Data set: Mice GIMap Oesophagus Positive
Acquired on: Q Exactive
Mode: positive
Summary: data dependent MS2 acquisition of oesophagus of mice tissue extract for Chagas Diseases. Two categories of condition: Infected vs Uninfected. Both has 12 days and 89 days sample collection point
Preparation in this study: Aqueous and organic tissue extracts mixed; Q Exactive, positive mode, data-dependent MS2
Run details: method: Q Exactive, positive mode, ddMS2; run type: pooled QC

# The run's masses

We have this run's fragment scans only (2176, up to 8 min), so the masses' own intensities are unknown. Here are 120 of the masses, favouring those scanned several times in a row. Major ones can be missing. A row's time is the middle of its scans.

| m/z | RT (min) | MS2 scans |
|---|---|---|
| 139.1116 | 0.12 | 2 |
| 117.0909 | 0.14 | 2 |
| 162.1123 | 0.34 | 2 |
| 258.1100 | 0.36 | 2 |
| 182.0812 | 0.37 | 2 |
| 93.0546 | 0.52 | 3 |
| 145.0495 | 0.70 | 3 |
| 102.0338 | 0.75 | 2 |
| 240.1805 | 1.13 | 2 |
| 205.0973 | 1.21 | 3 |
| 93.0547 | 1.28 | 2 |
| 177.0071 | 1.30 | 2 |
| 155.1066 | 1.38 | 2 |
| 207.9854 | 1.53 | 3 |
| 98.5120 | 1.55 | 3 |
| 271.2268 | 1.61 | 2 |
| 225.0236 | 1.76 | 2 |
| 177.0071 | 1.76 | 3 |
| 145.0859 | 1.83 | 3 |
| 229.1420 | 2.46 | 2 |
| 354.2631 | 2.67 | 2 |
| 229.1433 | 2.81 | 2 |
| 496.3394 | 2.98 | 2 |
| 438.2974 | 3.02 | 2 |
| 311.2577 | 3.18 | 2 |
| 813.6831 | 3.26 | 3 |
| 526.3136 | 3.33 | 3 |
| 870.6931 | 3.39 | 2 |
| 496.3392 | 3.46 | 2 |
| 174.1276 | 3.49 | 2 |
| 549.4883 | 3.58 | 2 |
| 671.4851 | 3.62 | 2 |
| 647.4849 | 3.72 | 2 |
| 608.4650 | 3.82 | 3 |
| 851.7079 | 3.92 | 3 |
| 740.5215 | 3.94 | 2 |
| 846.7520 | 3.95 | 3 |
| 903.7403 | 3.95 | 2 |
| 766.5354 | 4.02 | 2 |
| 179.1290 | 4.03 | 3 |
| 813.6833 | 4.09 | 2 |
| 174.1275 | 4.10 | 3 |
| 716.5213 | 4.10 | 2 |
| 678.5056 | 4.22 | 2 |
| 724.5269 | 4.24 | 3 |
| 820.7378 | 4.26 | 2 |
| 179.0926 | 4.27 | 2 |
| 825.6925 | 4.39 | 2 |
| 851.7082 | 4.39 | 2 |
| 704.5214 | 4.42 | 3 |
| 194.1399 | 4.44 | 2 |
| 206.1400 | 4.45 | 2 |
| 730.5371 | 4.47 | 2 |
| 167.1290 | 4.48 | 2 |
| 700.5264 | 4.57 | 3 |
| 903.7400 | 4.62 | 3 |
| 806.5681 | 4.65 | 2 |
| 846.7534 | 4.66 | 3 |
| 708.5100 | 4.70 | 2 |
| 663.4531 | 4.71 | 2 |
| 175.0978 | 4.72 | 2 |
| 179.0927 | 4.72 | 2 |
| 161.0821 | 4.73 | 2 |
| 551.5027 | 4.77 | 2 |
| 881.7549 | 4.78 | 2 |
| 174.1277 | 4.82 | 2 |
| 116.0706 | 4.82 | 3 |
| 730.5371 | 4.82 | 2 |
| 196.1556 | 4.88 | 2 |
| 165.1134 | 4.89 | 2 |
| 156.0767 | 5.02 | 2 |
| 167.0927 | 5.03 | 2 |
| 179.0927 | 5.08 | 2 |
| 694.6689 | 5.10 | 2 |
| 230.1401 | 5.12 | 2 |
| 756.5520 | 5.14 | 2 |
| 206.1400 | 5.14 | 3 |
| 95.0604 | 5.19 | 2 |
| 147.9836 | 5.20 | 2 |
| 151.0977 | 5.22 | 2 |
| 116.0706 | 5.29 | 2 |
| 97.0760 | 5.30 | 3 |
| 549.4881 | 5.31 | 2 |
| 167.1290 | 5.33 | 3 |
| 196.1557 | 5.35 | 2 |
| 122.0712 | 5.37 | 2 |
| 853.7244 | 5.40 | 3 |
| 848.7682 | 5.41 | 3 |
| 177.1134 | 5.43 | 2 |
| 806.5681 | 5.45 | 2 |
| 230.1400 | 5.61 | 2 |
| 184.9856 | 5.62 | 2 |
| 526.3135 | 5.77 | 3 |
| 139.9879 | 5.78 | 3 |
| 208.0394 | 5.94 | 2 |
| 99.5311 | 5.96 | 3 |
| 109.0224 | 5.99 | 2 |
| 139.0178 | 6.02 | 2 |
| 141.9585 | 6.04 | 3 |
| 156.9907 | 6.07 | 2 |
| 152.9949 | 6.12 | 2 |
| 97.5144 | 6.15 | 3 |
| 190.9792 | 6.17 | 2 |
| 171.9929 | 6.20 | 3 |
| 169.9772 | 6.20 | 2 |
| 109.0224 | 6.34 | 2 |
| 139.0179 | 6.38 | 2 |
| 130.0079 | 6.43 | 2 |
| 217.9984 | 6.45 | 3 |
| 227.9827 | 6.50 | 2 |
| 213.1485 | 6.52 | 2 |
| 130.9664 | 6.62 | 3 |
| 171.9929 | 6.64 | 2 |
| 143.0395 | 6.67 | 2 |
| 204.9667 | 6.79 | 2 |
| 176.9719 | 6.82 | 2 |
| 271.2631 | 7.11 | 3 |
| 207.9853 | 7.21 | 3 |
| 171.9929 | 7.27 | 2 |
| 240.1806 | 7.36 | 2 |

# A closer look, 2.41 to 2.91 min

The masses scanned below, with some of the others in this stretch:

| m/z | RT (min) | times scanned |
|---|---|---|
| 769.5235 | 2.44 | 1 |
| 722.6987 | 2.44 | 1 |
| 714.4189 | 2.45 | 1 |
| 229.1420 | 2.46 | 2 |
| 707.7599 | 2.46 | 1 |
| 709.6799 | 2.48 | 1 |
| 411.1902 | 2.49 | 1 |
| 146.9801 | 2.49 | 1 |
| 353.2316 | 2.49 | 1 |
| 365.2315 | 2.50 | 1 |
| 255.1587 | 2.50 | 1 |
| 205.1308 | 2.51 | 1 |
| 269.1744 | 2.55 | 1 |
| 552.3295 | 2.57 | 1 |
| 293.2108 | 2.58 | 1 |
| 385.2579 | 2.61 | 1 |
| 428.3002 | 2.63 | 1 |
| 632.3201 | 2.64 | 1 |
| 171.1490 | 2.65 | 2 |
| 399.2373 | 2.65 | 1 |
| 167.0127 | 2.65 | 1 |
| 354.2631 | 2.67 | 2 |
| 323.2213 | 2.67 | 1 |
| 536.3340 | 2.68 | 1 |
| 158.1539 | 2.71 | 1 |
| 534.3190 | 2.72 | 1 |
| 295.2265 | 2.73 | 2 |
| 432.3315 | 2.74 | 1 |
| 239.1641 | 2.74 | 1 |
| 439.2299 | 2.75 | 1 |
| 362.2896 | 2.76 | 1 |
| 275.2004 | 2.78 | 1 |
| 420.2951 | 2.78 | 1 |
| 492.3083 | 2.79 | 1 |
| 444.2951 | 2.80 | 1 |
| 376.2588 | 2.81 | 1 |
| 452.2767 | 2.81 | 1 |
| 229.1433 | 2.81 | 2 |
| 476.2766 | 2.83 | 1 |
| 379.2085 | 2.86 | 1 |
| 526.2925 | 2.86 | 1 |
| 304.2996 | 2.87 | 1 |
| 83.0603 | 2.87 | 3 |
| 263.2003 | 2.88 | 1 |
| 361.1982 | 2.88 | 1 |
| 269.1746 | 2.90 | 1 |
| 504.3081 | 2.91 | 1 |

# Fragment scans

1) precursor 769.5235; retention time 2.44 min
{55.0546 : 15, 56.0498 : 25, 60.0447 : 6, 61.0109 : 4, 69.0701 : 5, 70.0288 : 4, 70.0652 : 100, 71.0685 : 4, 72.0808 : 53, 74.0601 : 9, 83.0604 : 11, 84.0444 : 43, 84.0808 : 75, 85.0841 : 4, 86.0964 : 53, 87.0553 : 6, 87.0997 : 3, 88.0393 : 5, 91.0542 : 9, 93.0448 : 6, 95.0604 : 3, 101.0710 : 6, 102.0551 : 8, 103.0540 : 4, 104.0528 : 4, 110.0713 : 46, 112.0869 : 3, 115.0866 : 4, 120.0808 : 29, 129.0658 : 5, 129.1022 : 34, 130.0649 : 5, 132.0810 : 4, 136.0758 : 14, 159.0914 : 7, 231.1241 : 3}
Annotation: Low-mass fragments fit 159.0914 C10H11N2+, 136.0758 C8H10NO+, 129.1022 C6H13N2O+, 120.0808 C8H10N+, 110.0713 C5H8N3+, 102.0551 C4H8NO2+, 101.0710 C4H9N2O+, 93.0448 C5H5N2+, 91.0542 C7H7+, 88.0393 C3H6NO2+, 87.0553 C3H7N2O+, 86.0964 C5H12N+, 84.0808 C5H10N+, 84.0444 C4H6NO+, 83.0604 C4H7N2+, 74.0601 C3H8NO+, 72.0808 C4H10N+, 70.0652 C4H8N+, 60.0447 C2H6NO+, 56.0498 C3H6N+, 55.0546 C4H7+.

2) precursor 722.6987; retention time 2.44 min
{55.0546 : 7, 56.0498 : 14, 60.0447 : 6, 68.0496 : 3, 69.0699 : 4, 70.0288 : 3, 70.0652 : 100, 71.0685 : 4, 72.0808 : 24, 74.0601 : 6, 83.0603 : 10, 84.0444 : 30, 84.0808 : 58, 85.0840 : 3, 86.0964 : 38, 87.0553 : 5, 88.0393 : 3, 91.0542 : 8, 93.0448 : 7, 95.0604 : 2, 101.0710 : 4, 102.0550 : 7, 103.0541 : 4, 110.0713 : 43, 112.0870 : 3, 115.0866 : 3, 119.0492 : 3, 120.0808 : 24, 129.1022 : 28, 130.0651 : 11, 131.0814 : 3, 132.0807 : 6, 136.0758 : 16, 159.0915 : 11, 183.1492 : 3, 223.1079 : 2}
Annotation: Low-mass fragments fit 159.0915 C10H11N2+, 136.0758 C8H10NO+, 132.0807 C9H10N+, 130.0651 C9H8N+, 129.1022 C6H13N2O+, 120.0808 C8H10N+, 110.0713 C5H8N3+, 102.0550 C4H8NO2+, 93.0448 C5H5N2+, 91.0542 C7H7+, 87.0553 C3H7N2O+, 86.0964 C5H12N+, 84.0808 C5H10N+, 84.0444 C4H6NO+, 83.0603 C4H7N2+, 74.0601 C3H8NO+, 72.0808 C4H10N+, 70.0652 C4H8N+, 60.0447 C2H6NO+, 56.0498 C3H6N+, 55.0546 C4H7+.

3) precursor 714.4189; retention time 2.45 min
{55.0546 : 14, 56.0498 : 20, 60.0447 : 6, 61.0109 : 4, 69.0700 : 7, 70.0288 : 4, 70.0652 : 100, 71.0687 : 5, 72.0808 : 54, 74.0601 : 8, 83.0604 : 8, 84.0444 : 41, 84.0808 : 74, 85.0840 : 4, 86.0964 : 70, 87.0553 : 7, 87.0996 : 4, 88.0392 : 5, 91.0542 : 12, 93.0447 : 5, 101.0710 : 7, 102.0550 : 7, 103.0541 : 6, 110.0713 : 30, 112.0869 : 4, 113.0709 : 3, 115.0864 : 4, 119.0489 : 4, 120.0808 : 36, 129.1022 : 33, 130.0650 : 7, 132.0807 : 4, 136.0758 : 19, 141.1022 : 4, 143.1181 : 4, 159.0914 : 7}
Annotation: Low-mass fragments fit 159.0914 C10H11N2+, 136.0758 C8H10NO+, 130.0650 C9H8N+, 129.1022 C6H13N2O+, 120.0808 C8H10N+, 110.0713 C5H8N3+, 103.0541 C8H7+, 102.0550 C4H8NO2+, 101.0710 C4H9N2O+, 91.0542 C7H7+, 87.0553 C3H7N2O+, 86.0964 C5H12N+, 84.0808 C5H10N+, 84.0444 C4H6NO+, 83.0604 C4H7N2+, 74.0601 C3H8NO+, 72.0808 C4H10N+, 70.0652 C4H8N+, 69.0700 C5H9+, 60.0447 C2H6NO+, 56.0498 C3H6N+, 55.0546 C4H7+.

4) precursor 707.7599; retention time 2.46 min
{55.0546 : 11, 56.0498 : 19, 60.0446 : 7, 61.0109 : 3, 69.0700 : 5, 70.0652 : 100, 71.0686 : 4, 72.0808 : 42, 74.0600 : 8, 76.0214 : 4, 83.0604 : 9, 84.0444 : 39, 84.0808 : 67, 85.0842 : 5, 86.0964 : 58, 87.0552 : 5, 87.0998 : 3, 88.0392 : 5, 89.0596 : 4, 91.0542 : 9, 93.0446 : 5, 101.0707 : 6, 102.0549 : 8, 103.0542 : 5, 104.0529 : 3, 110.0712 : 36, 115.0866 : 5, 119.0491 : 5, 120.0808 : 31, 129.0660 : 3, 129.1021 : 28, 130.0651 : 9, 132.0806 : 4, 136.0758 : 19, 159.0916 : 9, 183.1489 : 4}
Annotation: Low-mass fragments fit 159.0916 C10H11N2+, 136.0758 C8H10NO+, 130.0651 C9H8N+, 129.1021 C6H13N2O+, 120.0808 C8H10N+, 110.0712 C5H8N3+, 103.0542 C8H7+, 102.0549 C4H8NO2+, 101.0707 C4H9N2O+, 93.0446 C5H5N2+, 91.0542 C7H7+, 88.0392 C3H6NO2+, 86.0964 C5H12N+, 84.0808 C5H10N+, 84.0444 C4H6NO+, 83.0604 C4H7N2+, 74.0600 C3H8NO+, 72.0808 C4H10N+, 70.0652 C4H8N+, 69.0700 C5H9+, 60.0446 C2H6NO+, 56.0498 C3H6N+, 55.0546 C4H7+.

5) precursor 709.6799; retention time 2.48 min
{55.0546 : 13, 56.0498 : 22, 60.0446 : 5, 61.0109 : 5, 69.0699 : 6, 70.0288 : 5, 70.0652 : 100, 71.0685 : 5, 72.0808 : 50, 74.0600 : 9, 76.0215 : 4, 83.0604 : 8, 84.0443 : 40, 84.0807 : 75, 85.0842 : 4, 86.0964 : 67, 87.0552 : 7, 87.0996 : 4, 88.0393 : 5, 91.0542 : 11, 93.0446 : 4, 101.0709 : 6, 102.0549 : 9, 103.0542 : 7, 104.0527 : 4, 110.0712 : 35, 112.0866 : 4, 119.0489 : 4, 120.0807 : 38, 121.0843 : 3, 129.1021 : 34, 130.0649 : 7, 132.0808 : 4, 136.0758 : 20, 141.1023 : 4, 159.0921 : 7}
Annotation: Formula candidates: C44H89N2O4+, score 0.49. Low-mass fragments fit 159.0921 C10H11N2+, 136.0758 C8H10NO+, 130.0649 C9H8N+, 129.1021 C6H13N2O+, 120.0807 C8H10N+, 110.0712 C5H8N3+, 103.0542 C8H7+, 102.0549 C4H8NO2+, 101.0709 C4H9N2O+, 91.0542 C7H7+, 87.0552 C3H7N2O+, 86.0964 C5H12N+, 84.0807 C5H10N+, 84.0443 C4H6NO+, 83.0604 C4H7N2+, 74.0600 C3H8NO+, 72.0808 C4H10N+, 70.0652 C4H8N+, 70.0288 C3H4NO+, 69.0699 C5H9+, 56.0498 C3H6N+, 55.0546 C4H7+.

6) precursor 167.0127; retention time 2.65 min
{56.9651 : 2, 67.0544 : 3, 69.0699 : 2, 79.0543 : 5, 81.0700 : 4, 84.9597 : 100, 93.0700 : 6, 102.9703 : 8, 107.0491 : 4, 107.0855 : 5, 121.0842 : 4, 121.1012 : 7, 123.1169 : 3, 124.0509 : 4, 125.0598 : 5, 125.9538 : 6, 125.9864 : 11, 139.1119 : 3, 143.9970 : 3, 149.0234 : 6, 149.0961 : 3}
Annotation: Likely calcium adduct ion: CaC5H7N2O2+.

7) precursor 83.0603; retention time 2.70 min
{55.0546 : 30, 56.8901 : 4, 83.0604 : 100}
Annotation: Ion formula C4H7N2+; adduct and structure open. A better scan would help confirm this.

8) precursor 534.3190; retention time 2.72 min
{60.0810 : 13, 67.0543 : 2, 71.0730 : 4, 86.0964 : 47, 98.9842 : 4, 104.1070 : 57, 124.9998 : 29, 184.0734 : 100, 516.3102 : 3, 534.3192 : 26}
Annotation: Likely the lipid PC 18:2 (C26H48NO8P, [M+H]+).
Assigned peaks:
  m/z 534.3192 precursor
  m/z 184.0734 C5H15NO4P+
  m/z 124.9998 C2H6O4P+
  m/z 104.1070 C5H14NO+
  m/z 98.9842 H4O4P+
  m/z 86.0964 C5H12N+
  m/z 60.0810 C3H10N+

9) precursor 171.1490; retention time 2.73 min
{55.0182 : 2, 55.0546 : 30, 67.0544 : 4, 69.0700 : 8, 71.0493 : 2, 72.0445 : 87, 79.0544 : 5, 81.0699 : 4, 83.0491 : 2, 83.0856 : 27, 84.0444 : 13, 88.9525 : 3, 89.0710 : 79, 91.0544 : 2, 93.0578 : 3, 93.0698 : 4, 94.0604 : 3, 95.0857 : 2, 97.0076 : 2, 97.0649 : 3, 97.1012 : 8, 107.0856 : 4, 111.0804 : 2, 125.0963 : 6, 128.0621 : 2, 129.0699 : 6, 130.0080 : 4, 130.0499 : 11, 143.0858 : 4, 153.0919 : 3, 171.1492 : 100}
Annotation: C9H19N2O+; most likely C9H18N2O as [M+H]+. No structure assigned.
Assigned peaks:
  m/z 171.1492 precursor
  m/z 125.0963 C8H13O+
  m/z 107.0856 C8H11+
  m/z 97.1012 C7H13+
  m/z 93.0698 C7H9+
  m/z 89.0710 C3H9N2O+
  m/z 84.0444 C4H6NO+
  m/z 83.0856 C6H11+
  m/z 81.0699 C6H9+
  m/z 79.0544 C6H7+
  m/z 72.0445 C3H6NO+
  m/z 69.0700 C5H9+
  m/z 67.0544 C5H7+
  m/z 55.0546 C4H7+
Ranked candidates for C9H18N2O [M+H]+:
  3-Cyclohexyl-1,1-dimethylurea, CN(C)C(=O)NC1CCCCC1, p=0.32
  other, p=0.68

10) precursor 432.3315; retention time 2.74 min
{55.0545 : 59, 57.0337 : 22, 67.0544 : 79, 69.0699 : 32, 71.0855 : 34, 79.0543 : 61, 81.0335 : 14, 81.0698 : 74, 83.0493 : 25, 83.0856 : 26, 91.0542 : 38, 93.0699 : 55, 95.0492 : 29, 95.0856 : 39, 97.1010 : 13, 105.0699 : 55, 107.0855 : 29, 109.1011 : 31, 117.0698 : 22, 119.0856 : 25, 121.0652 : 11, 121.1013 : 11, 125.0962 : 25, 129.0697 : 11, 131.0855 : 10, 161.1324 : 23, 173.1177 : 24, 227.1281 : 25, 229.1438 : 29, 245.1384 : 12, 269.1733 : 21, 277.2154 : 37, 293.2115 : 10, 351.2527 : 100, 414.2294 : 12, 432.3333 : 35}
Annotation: Ion formula probably C23H46NO6+. This ion alone may not settle the call.
Assigned peaks:
  m/z 432.3333 precursor
  m/z 351.2527 C21H35O4+
  m/z 245.1384 C12H21O5+
  m/z 229.1438 C12H21O4+
  m/z 227.1281 C12H19O4+
  m/z 173.1177 C9H17O3+
  m/z 161.1324 C12H17+
  m/z 131.0855 C10H11+
  m/z 129.0697 C10H9+
  m/z 125.0962 C8H13O+
  m/z 121.1013 C9H13+
  m/z 121.0652 C8H9O+
  m/z 119.0856 C9H11+
  m/z 117.0698 C9H9+
  m/z 109.1011 C8H13+
  m/z 107.0855 C8H11+
  m/z 105.0699 C8H9+
  m/z 97.1010 C7H13+
  m/z 95.0856 C7H11+
  m/z 95.0492 C6H7O+
  m/z 93.0699 C7H9+
  m/z 91.0542 C7H7+
  m/z 83.0856 C6H11+
  m/z 83.0493 C5H7O+
  m/z 81.0698 C6H9+
  m/z 81.0335 C5H5O+
  m/z 79.0543 C6H7+
  m/z 71.0855 C5H11+
  m/z 69.0699 C5H9+
  m/z 67.0544 C5H7+
  m/z 57.0337 C3H5O+
  m/z 55.0545 C4H7+

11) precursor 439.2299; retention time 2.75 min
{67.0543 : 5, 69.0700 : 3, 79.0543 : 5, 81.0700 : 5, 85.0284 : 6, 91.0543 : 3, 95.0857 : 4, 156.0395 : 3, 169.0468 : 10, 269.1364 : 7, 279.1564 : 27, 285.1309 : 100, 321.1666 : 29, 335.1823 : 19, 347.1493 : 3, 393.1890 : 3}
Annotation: Ion formula probably C21H36NaO8+. A better scan would help confirm this.
Assigned peaks:
  m/z 335.1823 C17H28NaO5+
  m/z 321.1666 C16H26NaO5+
  m/z 285.1309 C12H22NaO6+
  m/z 279.1564 C14H24NaO4+
  m/z 269.1364 C12H22NaO5+
  m/z 169.0468 C6H10NaO4+
  m/z 85.0284 C4H5O2+
  m/z 81.0700 C6H9+
  m/z 79.0543 C6H7+
  m/z 67.0543 C5H7+

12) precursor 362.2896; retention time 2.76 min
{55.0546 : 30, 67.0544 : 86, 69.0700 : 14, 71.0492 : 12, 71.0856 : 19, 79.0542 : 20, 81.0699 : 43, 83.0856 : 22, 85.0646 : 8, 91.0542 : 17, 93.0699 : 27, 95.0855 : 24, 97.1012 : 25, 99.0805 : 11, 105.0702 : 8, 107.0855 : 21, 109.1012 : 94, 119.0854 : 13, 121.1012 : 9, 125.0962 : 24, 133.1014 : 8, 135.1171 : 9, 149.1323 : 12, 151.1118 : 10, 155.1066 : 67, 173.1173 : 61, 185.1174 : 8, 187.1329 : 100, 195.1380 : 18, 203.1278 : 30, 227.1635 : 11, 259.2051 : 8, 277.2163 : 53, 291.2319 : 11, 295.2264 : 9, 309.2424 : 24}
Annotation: C19H40NO5+; most likely C19H36O5 as [M+NH4]+. No structure assigned. Likely class: Fatty Acyls.
Assigned peaks:
  m/z 309.2424 C19H33O3+
  m/z 295.2264 C18H31O3+
  m/z 291.2319 C19H31O2+
  m/z 277.2163 C18H29O2+
  m/z 259.2051 C18H27O+
  m/z 203.1278 C10H19O4+
  m/z 195.1380 C12H19O2+
  m/z 187.1329 C10H19O3+
  m/z 185.1174 C10H17O3+
  m/z 173.1173 C9H17O3+
  m/z 155.1066 C9H15O2+
  m/z 151.1118 C10H15O+
  m/z 149.1323 C11H17+
  m/z 135.1171 C10H15+
  m/z 133.1014 C10H13+
  m/z 125.0962 C8H13O+
  m/z 121.1012 C9H13+
  m/z 119.0854 C9H11+
  m/z 109.1012 C8H13+
  m/z 107.0855 C8H11+
  m/z 105.0702 C8H9+
  m/z 99.0805 C6H11O+
  m/z 97.1012 C7H13+
  m/z 95.0855 C7H11+
  m/z 93.0699 C7H9+
  m/z 91.0542 C7H7+
  m/z 85.0646 C5H9O+
  m/z 83.0856 C6H11+
  m/z 81.0699 C6H9+
  m/z 79.0542 C6H7+
  m/z 71.0856 C5H11+
  m/z 71.0492 C4H7O+
  m/z 69.0700 C5H9+
  m/z 67.0544 C5H7+
  m/z 55.0546 C4H7+

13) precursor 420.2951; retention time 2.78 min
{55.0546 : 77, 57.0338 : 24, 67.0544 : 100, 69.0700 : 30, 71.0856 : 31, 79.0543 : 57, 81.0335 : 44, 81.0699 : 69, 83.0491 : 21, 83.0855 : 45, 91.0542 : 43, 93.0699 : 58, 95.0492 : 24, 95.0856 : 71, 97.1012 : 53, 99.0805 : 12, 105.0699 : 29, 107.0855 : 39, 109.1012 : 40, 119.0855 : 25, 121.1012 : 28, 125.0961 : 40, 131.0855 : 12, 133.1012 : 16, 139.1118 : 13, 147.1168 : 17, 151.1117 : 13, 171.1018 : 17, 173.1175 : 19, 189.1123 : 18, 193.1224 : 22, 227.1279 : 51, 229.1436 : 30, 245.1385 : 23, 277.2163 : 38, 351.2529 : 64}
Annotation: Ion formula probably C21H42NO7+.
Assigned peaks:
  m/z 277.2163 C18H29O2+
  m/z 245.1385 C12H21O5+
  m/z 229.1436 C12H21O4+
  m/z 227.1279 C12H19O4+
  m/z 193.1224 C12H17O2+
  m/z 189.1123 C9H17O4+
  m/z 173.1175 C9H17O3+
  m/z 171.1018 C9H15O3+
  m/z 151.1117 C10H15O+
  m/z 147.1168 C11H15+
  m/z 139.1118 C9H15O+
  m/z 133.1012 C10H13+
  m/z 131.0855 C10H11+
  m/z 125.0961 C8H13O+
  m/z 121.1012 C9H13+
  m/z 119.0855 C9H11+
  m/z 109.1012 C8H13+
  m/z 107.0855 C8H11+
  m/z 105.0699 C8H9+
  m/z 99.0805 C6H11O+
  m/z 97.1012 C7H13+
  m/z 95.0856 C7H11+
  m/z 95.0492 C6H7O+
  m/z 93.0699 C7H9+
  m/z 91.0542 C7H7+
  m/z 83.0855 C6H11+
  m/z 83.0491 C5H7O+
  m/z 81.0699 C6H9+
  m/z 81.0335 C5H5O+
  m/z 79.0543 C6H7+
  m/z 71.0856 C5H11+
  m/z 69.0700 C5H9+
  m/z 67.0544 C5H7+
  m/z 57.0338 C3H5O+
  m/z 55.0546 C4H7+

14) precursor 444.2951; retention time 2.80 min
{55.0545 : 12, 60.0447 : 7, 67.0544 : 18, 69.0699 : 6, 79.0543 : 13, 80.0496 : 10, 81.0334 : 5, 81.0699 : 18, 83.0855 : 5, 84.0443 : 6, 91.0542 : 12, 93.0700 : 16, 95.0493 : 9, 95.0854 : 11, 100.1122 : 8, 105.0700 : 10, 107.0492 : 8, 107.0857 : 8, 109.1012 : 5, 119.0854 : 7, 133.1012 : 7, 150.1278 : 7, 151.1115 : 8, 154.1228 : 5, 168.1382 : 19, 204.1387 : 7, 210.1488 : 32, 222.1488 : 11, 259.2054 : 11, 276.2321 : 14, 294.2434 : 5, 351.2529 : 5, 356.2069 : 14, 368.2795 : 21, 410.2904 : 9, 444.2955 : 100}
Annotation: Formula candidates: C23H42NO7+, score 0.87. Under C23H42NO7+: fragments: 368.2795 C21H38NO4+, 356.2069 C18H30NO6+, 351.2529 C21H35O4+, 294.2434 C18H32NO2+, 276.2321 C18H30NO+, 222.1488 C13H20NO2+, 210.1488 C12H20NO2+, 204.1387 C13H18NO+, 168.1382 C10H18NO+, 154.1228 C9H16NO+, 151.1115 C10H15O+, 150.1278 C10H16N+, 133.1012 C10H13+, 119.0854 C9H11+, 109.1012 C8H13+, 107.0857 C8H11+, 107.0492 C7H7O+, 105.0700 C8H9+, 95.0854 C7H11+, 95.0493 C6H7O+, 93.0700 C7H9+, 91.0542 C7H7+, 83.0855 C6H11+, 81.0699 C6H9+, 81.0334 C5H5O+, 79.0543 C6H7+, 69.0699 C5H9+, 67.0544 C5H7+, 55.0545 C4H7+.

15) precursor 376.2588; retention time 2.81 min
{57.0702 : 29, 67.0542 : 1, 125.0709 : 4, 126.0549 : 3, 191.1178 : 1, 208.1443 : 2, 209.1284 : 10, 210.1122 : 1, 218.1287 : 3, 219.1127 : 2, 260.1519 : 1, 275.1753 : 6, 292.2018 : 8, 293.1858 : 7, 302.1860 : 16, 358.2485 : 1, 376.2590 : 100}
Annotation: [M+H]+ of C21H33N3O3, probably CC(C)(C)C(=O)Nc1cc(NC(=O)C(C)(C)C)cc(NC(=O)C(C)(C)C)c1. Likely class: Benzene and substituted derivatives.
Assigned peaks:
  m/z 376.2590 precursor
  m/z 358.2485 C21H32N3O2+
  m/z 302.1860 C17H24N3O2+
  m/z 293.1858 C16H25N2O3+
  m/z 292.2018 C16H26N3O2+
  m/z 275.1753 C16H23N2O2+
  m/z 219.1127 C12H15N2O2+
  m/z 218.1287 C12H16N3O+
  m/z 209.1284 C11H17N2O2+
  m/z 208.1443 C11H18N3O+
  m/z 126.0549 C6H8NO2+
  m/z 125.0709 C6H9N2O+
  m/z 57.0702 C4H9+
Ranked candidates for C21H33N3O3 [M+H]+:
  CC(C)(C)C(=O)Nc1cc(NC(=O)C(C)(C)C)cc(NC(=O)C(C)(C)C)c1, p=0.75
  other, p=0.25

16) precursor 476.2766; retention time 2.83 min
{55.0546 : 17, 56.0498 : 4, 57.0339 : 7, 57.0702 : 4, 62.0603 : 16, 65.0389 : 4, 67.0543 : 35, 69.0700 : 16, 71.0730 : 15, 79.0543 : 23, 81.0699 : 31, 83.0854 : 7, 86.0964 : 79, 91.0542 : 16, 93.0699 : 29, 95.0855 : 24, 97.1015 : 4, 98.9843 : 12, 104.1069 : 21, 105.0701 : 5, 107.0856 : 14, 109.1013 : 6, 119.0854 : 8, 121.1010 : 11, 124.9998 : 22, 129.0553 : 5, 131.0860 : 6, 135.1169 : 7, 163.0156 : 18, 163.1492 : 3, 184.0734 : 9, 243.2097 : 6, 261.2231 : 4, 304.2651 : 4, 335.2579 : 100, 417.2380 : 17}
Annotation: Ion formula probably C23H43NO7P+.
Assigned peaks:
  m/z 335.2579 C21H35O3+
  m/z 184.0734 C5H15NO4P+
  m/z 163.0156 C5H8O4P+
  m/z 135.1169 C10H15+
  m/z 131.0860 C10H11+
  m/z 129.0553 C6H9O3+
  m/z 124.9998 C2H6O4P+
  m/z 121.1010 C9H13+
  m/z 119.0854 C9H11+
  m/z 109.1013 C8H13+
  m/z 107.0856 C8H11+
  m/z 105.0701 C8H9+
  m/z 104.1069 C5H14NO+
  m/z 98.9843 H4O4P+
  m/z 95.0855 C7H11+
  m/z 93.0699 C7H9+
  m/z 91.0542 C7H7+
  m/z 86.0964 C5H12N+
  m/z 83.0854 C6H11+
  m/z 81.0699 C6H9+
  m/z 79.0543 C6H7+
  m/z 69.0700 C5H9+
  m/z 67.0543 C5H7+
  m/z 62.0603 C2H8NO+
  m/z 57.0339 C3H5O+
  m/z 55.0546 C4H7+

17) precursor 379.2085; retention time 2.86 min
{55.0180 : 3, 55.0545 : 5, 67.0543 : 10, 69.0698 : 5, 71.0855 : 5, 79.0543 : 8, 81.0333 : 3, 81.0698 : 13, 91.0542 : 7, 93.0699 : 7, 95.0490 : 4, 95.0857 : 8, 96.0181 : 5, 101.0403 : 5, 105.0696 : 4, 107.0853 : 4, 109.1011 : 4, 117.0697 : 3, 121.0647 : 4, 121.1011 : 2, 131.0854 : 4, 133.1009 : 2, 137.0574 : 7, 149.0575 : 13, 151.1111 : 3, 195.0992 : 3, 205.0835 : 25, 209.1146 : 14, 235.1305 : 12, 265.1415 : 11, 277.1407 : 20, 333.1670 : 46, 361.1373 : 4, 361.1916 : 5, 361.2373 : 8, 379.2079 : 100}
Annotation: Tentatively the lipid FA 18:3;O4 methyl ester (C19H32O6, [M+Na]+).
Assigned peaks:
  m/z 379.2079 precursor
  m/z 333.1670 C17H26NaO5+
  m/z 277.1407 C14H22NaO4+
  m/z 265.1415 C13H22NaO4+
  m/z 235.1305 C12H20NaO3+
  m/z 209.1146 C10H18NaO3+
  m/z 205.0835 C10H14NaO3+
  m/z 195.0992 C9H16NaO3+
  m/z 151.1111 C10H15O+
  m/z 149.0575 C7H10NaO2+
  m/z 137.0574 C6H10NaO2+
  m/z 133.1009 C10H13+
  m/z 131.0854 C10H11+
  m/z 121.1011 C9H13+
  m/z 121.0647 C8H9O+
  m/z 117.0697 C9H9+
  m/z 109.1011 C8H13+
  m/z 107.0853 C8H11+
  m/z 105.0696 C8H9+
  m/z 95.0857 C7H11+
  m/z 95.0490 C6H7O+
  m/z 93.0699 C7H9+
  m/z 91.0542 C7H7+
  m/z 81.0698 C6H9+
  m/z 81.0333 C5H5O+
  m/z 79.0543 C6H7+
  m/z 71.0855 C5H11+
  m/z 69.0698 C5H9+
  m/z 67.0543 C5H7+
  m/z 55.0545 C4H7+
  m/z 55.0180 C3H3O+

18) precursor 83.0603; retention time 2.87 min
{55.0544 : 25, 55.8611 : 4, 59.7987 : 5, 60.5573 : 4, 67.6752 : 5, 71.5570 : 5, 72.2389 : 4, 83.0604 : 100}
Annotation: Ion formula C4H7N2+; adduct and structure open. A better scan would help confirm this.

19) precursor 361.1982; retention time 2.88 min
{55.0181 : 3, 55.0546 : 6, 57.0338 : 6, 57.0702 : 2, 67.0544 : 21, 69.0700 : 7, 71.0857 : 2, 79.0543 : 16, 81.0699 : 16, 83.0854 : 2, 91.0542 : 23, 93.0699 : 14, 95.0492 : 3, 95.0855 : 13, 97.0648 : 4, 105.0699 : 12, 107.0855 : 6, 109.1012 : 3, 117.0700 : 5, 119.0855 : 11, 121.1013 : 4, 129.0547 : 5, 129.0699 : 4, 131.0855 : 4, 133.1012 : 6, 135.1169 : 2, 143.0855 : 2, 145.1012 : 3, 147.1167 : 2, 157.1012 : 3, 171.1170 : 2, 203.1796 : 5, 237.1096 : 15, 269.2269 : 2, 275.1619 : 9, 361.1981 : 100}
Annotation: Ion formula probably C19H30NaO5+.
Assigned peaks:
  m/z 361.1981 precursor
  m/z 275.1619 C15H24NaO3+
  m/z 237.1096 C11H18NaO4+
  m/z 203.1796 C15H23+
  m/z 171.1170 C13H15+
  m/z 157.1012 C12H13+
  m/z 147.1167 C11H15+
  m/z 145.1012 C11H13+
  m/z 143.0855 C11H11+
  m/z 135.1169 C10H15+
  m/z 133.1012 C10H13+
  m/z 131.0855 C10H11+
  m/z 129.0699 C10H9+
  m/z 129.0547 C6H9O3+
  m/z 121.1013 C9H13+
  m/z 119.0855 C9H11+
  m/z 117.0700 C9H9+
  m/z 109.1012 C8H13+
  m/z 107.0855 C8H11+
  m/z 105.0699 C8H9+
  m/z 97.0648 C6H9O+
  m/z 95.0855 C7H11+
  m/z 95.0492 C6H7O+
  m/z 93.0699 C7H9+
  m/z 91.0542 C7H7+
  m/z 83.0854 C6H11+
  m/z 81.0699 C6H9+
  m/z 79.0543 C6H7+
  m/z 71.0857 C5H11+
  m/z 69.0700 C5H9+
  m/z 67.0544 C5H7+
  m/z 57.0702 C4H9+
  m/z 57.0338 C3H5O+
  m/z 55.0546 C4H7+
  m/z 55.0181 C3H3O+

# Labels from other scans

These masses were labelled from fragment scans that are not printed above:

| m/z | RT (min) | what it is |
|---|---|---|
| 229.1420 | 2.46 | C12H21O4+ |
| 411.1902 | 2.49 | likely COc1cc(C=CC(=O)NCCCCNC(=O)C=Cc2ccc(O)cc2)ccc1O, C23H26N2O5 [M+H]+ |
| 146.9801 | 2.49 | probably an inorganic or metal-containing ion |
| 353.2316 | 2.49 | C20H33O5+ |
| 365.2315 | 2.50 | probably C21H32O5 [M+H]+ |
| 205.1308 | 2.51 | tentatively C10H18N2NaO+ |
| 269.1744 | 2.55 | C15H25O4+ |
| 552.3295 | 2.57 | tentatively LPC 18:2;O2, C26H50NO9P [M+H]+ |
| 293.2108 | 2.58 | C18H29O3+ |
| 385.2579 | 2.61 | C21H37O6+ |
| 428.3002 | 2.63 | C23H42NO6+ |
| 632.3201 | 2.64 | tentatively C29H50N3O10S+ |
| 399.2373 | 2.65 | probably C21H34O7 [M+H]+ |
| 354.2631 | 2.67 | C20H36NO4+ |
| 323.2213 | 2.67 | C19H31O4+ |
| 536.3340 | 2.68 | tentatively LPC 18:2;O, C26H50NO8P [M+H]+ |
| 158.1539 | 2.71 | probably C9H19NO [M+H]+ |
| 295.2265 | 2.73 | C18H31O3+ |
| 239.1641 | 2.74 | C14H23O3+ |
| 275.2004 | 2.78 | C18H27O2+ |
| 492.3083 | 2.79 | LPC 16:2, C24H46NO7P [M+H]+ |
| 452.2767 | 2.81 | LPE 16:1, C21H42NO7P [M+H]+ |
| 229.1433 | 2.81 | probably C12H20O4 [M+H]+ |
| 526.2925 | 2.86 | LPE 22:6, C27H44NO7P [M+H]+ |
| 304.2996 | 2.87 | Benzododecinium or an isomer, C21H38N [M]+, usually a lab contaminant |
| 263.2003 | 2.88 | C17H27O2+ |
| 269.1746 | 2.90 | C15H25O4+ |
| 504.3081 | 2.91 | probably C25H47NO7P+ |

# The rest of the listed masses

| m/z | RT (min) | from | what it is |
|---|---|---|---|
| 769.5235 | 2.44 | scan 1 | unassigned |
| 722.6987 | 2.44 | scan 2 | unassigned |
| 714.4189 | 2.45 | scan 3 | unassigned |
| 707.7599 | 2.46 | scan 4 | unassigned |
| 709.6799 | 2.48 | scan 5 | unassigned |
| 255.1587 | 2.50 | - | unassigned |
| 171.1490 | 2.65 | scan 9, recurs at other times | probably C9H18N2O [M+H]+ (perhaps background, or a peak's tail) |
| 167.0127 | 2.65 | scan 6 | probably a calcium adduct ion |
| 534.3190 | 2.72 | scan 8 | likely PC 18:2, C26H48NO8P [M+H]+ |
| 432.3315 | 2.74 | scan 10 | tentatively C23H46NO6+ |
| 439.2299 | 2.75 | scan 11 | tentatively C21H36NaO8+ |
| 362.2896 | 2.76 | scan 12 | probably C19H36O5 [M+NH4]+ |
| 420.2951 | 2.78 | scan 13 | tentatively C21H42NO7+ |
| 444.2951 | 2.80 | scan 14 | unassigned |
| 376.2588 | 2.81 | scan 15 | likely CC(C)(C)C(=O)Nc1cc(NC(=O)C(C)(C)C)cc(NC(=O)C(C)(C)C)c1, C21H33N3O3 [M+H]+, usually a lab contaminant |
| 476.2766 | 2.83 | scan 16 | tentatively C23H43NO7P+ |
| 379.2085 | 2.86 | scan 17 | tentatively FA 18:3;O4 methyl ester, C19H32O6 [M+Na]+ |
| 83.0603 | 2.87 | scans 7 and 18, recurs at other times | probably C4H7N2+ (perhaps background, or a peak's tail) |
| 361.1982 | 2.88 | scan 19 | tentatively C19H30NaO5+ |